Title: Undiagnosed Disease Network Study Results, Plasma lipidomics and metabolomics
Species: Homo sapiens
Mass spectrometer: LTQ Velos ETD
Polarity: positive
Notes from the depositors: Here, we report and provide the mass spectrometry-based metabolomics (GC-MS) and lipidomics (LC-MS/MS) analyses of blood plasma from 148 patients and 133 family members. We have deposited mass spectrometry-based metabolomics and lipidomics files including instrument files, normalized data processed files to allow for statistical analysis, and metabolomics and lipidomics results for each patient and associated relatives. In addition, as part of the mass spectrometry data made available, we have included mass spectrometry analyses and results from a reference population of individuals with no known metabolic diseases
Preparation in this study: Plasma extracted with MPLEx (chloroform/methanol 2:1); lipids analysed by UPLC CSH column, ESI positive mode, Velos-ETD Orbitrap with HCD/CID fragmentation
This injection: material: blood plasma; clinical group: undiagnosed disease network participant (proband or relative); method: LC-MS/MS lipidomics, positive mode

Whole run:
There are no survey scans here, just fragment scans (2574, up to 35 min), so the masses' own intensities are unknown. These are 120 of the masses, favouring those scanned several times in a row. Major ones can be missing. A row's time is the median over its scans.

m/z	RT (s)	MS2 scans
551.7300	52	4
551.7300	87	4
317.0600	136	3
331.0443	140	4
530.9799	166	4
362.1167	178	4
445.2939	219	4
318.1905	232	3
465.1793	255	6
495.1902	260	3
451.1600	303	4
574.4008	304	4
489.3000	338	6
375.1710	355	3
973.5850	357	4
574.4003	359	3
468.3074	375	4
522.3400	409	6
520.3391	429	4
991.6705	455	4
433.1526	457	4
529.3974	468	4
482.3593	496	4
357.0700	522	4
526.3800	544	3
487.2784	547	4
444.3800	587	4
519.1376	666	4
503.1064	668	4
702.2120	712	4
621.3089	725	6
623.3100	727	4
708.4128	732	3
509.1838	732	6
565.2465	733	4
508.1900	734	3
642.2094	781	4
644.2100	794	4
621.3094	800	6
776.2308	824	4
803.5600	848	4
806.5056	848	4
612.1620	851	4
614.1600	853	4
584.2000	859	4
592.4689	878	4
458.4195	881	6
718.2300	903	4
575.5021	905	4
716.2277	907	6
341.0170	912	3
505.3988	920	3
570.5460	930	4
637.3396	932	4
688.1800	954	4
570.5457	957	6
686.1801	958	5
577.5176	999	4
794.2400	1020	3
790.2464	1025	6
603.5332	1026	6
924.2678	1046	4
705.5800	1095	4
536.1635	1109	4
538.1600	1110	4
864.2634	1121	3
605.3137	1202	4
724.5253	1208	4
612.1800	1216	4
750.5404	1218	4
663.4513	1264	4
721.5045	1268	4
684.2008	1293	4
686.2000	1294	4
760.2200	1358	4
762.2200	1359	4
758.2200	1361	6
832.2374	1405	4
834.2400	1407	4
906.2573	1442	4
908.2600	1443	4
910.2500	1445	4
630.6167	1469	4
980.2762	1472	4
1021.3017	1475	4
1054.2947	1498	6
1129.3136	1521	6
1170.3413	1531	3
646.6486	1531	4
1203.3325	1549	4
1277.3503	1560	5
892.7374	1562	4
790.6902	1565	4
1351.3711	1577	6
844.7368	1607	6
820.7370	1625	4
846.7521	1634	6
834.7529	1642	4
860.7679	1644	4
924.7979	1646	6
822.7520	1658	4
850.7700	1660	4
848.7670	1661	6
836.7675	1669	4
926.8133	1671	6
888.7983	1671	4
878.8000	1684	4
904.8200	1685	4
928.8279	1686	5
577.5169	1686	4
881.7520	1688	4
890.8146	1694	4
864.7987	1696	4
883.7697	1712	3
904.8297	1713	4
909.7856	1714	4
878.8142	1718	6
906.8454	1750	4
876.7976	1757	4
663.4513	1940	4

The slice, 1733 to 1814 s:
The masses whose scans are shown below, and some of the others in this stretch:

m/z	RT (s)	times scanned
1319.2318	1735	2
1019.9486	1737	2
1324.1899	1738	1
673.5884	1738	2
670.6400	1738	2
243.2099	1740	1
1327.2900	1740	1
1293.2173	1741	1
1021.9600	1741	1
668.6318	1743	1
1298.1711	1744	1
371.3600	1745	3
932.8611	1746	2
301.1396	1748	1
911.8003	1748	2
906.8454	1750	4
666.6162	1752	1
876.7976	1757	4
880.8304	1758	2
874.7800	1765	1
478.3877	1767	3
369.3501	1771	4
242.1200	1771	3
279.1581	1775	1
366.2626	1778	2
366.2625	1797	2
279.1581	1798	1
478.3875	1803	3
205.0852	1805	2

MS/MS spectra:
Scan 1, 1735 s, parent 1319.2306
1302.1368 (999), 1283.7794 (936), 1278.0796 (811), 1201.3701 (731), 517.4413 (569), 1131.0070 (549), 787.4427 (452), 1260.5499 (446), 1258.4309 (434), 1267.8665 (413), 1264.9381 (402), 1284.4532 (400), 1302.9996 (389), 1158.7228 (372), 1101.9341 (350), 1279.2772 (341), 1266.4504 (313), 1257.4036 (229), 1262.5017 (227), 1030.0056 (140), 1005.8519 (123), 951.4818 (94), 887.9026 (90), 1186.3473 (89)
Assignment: Composition C90H160NO4+; not identified further. Another ion of the same compound would help confirm this. Some main peaks are unassigned, so the spectrum may be mixed.

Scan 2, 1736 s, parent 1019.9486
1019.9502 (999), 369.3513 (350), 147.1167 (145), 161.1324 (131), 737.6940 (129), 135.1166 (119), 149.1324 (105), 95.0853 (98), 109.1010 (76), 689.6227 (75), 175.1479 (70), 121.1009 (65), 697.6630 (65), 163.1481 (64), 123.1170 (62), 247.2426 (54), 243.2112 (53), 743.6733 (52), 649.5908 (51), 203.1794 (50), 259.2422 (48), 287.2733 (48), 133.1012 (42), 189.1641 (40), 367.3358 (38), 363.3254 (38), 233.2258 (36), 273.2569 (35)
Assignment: Ion formula probably C72H123O2+. This scan alone may not settle the call.
Candidates for C72H122O2 [M+H]+, with the chance of each: 25% CC(C)CCCC(C)C1CCC2C3CC=C4CC(CCCCCCCCC=CCCCCCCCC(=O)OC5CCC6(C)C(=CCC7C6CCC6(C)C(C(C)CCCC(C)C)CCC76)C5)CCC4(C)C3CCC12C; 75% none of these
Peak assignments: m/z 1019.9502 C72H123O2+ precursor; m/z 737.6940 C54H89+; m/z 697.6630 C51H85+; m/z 689.6227 C48H81O2+; m/z 649.5908 C45H77O2+; m/z 369.3513 C27H45+; m/z 367.3358 C27H43+; m/z 363.3254 C24H43O2+; m/z 287.2733 C21H35+; m/z 273.2569 C20H33+; m/z 259.2422 C19H31+; m/z 247.2426 C18H31+; m/z 243.2112 C18H27+; m/z 233.2258 C17H29+; m/z 203.1794 C15H23+; m/z 189.1641 C14H21+; m/z 175.1479 C13H19+; m/z 163.1481 C12H19+; m/z 161.1324 C12H17+; m/z 149.1324 C11H17+; m/z 147.1167 C11H15+; m/z 135.1166 C10H15+; m/z 133.1012 C10H13+; m/z 123.1170 C9H15+; m/z 121.1009 C9H13+; m/z 109.1010 C8H13+; m/z 95.0853 C7H11+

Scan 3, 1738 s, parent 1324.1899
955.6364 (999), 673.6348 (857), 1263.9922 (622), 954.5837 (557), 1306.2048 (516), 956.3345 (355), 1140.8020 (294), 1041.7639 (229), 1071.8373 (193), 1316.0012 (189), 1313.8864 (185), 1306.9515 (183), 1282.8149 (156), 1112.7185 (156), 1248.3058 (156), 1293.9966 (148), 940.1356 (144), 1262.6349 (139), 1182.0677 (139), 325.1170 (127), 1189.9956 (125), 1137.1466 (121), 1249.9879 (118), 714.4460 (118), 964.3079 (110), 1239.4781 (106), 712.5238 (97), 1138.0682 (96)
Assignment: Ion formula probably C90H156NaO4+. Another ion of the same compound would help confirm this. Some main peaks are unassigned, so the spectrum may be mixed.

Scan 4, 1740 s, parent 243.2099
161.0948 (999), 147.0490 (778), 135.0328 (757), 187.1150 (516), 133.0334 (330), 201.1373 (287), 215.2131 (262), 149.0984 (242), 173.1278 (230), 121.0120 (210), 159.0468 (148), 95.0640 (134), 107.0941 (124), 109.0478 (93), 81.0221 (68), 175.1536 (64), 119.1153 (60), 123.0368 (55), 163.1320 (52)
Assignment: Composition C18H27+; not identified further. This scan alone may not settle the call. Some main peaks are unassigned, so the spectrum may be mixed.

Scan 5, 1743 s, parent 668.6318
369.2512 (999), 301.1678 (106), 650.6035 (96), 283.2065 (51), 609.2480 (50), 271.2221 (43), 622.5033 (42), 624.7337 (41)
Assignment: Composition C45H82NO2+; not identified further. This scan alone may not settle the call. Some main peaks are unassigned, so the spectrum may be mixed.

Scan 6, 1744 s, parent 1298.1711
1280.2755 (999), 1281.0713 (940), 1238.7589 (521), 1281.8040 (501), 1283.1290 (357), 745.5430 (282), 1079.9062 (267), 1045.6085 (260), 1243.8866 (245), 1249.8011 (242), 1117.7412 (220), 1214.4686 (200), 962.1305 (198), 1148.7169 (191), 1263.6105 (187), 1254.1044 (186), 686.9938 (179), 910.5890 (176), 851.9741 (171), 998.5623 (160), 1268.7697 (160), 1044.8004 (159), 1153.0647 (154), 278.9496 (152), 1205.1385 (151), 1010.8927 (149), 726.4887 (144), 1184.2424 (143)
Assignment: Ion formula probably C90H153O4+. Another ion of the same compound would help confirm this.

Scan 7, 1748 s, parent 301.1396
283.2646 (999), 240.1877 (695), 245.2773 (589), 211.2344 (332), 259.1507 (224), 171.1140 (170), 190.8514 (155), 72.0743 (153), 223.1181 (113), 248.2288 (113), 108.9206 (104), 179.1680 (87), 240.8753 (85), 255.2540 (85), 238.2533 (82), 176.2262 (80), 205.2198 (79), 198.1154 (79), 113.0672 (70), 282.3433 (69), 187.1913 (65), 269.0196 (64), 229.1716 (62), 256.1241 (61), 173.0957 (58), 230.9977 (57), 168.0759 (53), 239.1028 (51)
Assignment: Ion formula probably C16H22NaO4+. This scan alone may not settle the call.

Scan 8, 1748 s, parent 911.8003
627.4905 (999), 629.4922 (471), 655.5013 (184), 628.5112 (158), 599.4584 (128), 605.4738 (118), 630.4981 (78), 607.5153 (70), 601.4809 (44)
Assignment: Composition C57H108NaO6+; not identified further. This scan alone may not settle the call.

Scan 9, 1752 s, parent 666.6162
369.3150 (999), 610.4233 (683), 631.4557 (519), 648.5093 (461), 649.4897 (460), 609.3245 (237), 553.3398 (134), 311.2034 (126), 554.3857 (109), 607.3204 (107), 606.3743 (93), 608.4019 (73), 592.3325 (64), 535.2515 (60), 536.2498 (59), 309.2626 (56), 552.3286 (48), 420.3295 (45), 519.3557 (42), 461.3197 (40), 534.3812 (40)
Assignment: Ion formula probably C45H80NO2+. This scan alone may not settle the call. Some main peaks are unassigned, so the spectrum may be mixed.

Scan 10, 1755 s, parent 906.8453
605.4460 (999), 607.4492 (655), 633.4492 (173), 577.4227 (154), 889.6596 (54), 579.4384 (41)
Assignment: Ion formula probably C57H112NO6+. Some main peaks are unassigned, so the spectrum may be mixed.

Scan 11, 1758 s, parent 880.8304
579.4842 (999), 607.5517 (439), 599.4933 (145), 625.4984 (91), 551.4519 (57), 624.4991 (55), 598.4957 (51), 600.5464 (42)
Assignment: Composition C55H110NO6+; not identified further. Some main peaks are unassigned, so the spectrum may be mixed.

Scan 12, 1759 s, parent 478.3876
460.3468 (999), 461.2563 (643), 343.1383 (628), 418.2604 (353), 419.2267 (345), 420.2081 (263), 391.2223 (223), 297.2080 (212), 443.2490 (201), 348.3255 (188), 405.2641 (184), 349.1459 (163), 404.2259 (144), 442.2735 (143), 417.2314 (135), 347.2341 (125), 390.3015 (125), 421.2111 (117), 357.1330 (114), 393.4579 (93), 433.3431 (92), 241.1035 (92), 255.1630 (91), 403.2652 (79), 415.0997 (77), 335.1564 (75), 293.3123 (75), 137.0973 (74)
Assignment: Ion formula probably C29H52NO4+. Some main peaks are unassigned, so the spectrum may be mixed.

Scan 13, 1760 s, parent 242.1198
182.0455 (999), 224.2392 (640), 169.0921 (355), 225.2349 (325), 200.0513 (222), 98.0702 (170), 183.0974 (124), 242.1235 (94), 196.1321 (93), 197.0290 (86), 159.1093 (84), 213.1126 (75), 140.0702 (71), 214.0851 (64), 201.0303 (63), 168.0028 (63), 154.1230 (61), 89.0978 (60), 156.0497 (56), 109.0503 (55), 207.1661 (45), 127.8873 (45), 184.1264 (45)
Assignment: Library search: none. No confident formula. By mass alone: 154.1230 C9H16NO+, 140.0702 C7H10NO2+.

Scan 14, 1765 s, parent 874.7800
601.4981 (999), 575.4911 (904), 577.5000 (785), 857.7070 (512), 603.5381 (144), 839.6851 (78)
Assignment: Ion formula probably C55H104NO6+. Some main peaks are unassigned, so the spectrum may be mixed.

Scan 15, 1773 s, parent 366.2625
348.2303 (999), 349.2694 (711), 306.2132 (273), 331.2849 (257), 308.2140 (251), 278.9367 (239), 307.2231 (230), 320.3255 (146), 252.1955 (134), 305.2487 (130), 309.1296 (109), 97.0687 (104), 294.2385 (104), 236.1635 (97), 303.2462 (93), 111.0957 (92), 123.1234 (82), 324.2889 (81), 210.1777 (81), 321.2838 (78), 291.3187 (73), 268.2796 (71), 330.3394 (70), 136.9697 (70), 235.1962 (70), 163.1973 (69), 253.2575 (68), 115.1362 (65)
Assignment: Ion formula probably C21H36NO4+. Some main peaks are unassigned, so the spectrum may be mixed.

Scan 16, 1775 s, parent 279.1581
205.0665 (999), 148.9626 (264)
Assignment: Ion formula probably C16H23O4+. Some main peaks are unassigned, so the spectrum may be mixed.

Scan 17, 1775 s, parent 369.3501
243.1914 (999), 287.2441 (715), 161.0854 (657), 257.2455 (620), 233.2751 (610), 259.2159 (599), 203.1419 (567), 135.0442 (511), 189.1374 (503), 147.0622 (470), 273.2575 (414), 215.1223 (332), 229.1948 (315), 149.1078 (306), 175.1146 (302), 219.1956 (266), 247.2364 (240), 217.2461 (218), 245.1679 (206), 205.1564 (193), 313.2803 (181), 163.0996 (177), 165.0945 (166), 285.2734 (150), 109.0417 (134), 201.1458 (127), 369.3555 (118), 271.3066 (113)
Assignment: Ion formula probably C27H45+. This scan alone may not settle the call. Some main peaks are unassigned, so the spectrum may be mixed.

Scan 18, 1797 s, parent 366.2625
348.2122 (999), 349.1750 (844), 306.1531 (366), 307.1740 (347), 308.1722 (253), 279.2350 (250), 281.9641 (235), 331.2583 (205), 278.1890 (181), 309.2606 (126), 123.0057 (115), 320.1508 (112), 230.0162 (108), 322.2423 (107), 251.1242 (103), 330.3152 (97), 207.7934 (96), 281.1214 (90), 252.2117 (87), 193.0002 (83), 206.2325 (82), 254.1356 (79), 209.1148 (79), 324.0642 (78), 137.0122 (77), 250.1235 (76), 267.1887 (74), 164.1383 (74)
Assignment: Ion formula probably C21H36NO4+. This scan alone may not settle the call. Some main peaks are unassigned, so the spectrum may be mixed.

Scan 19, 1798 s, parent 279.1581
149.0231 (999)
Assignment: Likely formula C16H22O4 ([M+H]+, ion C16H23O4+).
Candidates for C16H22O4 [M+H]+, with the chance of each: 27% Dibutyl phthalate, CCCCOC(=O)c1ccccc1C(=O)OCCCC; 7% Octyl hydrogen phthalate, CCCCCCCCOC(=O)c1ccccc1C(=O)O; 7% Diisobutyl phthalate, CC(C)COC(=O)c1ccccc1C(=O)OCC(C)C; 59% none of these
Peak assignments: m/z 149.0231 C8H5O3+

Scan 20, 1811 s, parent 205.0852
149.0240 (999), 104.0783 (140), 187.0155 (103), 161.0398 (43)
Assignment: Likely formula C12H12O3 ([M+H]+, ion C12H13O3+).
Peak assignments: m/z 149.0240 C8H5O3+ (loss of C4H8)

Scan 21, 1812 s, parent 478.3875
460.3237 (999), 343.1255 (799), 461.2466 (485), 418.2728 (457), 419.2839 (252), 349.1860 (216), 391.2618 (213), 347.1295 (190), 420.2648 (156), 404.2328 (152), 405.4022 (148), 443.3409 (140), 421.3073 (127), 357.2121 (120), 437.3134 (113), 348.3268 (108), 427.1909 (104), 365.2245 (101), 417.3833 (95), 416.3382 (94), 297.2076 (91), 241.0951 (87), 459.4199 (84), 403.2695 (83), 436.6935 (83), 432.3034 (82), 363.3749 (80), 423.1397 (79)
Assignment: Ion formula probably C29H52NO4+. Some main peaks are unassigned, so the spectrum may be mixed.

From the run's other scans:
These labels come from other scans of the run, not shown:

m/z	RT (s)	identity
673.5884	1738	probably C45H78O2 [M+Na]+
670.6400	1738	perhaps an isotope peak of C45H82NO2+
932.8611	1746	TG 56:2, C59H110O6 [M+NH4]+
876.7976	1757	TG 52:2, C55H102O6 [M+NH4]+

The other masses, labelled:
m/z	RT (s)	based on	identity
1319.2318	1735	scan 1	probably C90H160NO4+ (the spectrum may be mixed)
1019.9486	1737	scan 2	tentatively C72H123O2+
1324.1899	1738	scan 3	tentatively C90H156NaO4+ (the spectrum may be mixed)
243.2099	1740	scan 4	probably C18H27+ (the spectrum may be mixed)
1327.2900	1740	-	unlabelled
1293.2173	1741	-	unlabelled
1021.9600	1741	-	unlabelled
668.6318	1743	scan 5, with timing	probably [M+NH4]+ of the molecule that gives 673.5884 (C45H78O2)
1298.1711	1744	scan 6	tentatively C90H153O4+
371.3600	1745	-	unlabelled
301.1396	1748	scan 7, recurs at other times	tentatively C16H22NaO4+ (perhaps background, or a peak's tail)
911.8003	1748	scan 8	probably C57H108NaO6+
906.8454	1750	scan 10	tentatively C57H112NO6+ (the spectrum may be mixed)
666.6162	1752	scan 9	tentatively C45H80NO2+ (the spectrum may be mixed)
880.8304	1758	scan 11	probably C55H110NO6+ (the spectrum may be mixed)
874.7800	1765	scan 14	tentatively C55H104NO6+ (the spectrum may be mixed)
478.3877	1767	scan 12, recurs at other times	tentatively C29H52NO4+ (the spectrum may be mixed) (perhaps background, or a peak's tail)
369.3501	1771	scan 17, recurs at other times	tentatively C27H45+ (the spectrum may be mixed) (perhaps background, or a peak's tail)
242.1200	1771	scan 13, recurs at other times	unlabelled (perhaps background, or a peak's tail)
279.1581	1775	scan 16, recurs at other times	tentatively C16H23O4+ (the spectrum may be mixed) (perhaps background, or a peak's tail)
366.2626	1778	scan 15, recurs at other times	tentatively C21H36NO4+ (the spectrum may be mixed) (perhaps background, or a peak's tail)
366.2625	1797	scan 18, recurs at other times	tentatively C21H36NO4+ (the spectrum may be mixed) (perhaps background, or a peak's tail)
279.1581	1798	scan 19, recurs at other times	probably C16H22O4 [M+H]+ (perhaps background, or a peak's tail)
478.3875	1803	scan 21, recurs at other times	tentatively C29H52NO4+ (the spectrum may be mixed) (perhaps background, or a peak's tail)
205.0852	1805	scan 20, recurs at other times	probably C12H12O3 [M+H]+ (perhaps background, or a peak's tail)

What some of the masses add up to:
- At 1738 s, 2 masses probably come from one molecule, C45H78O2: 673.5884 [M+Na]+ and 668.6318 [M+NH4]+.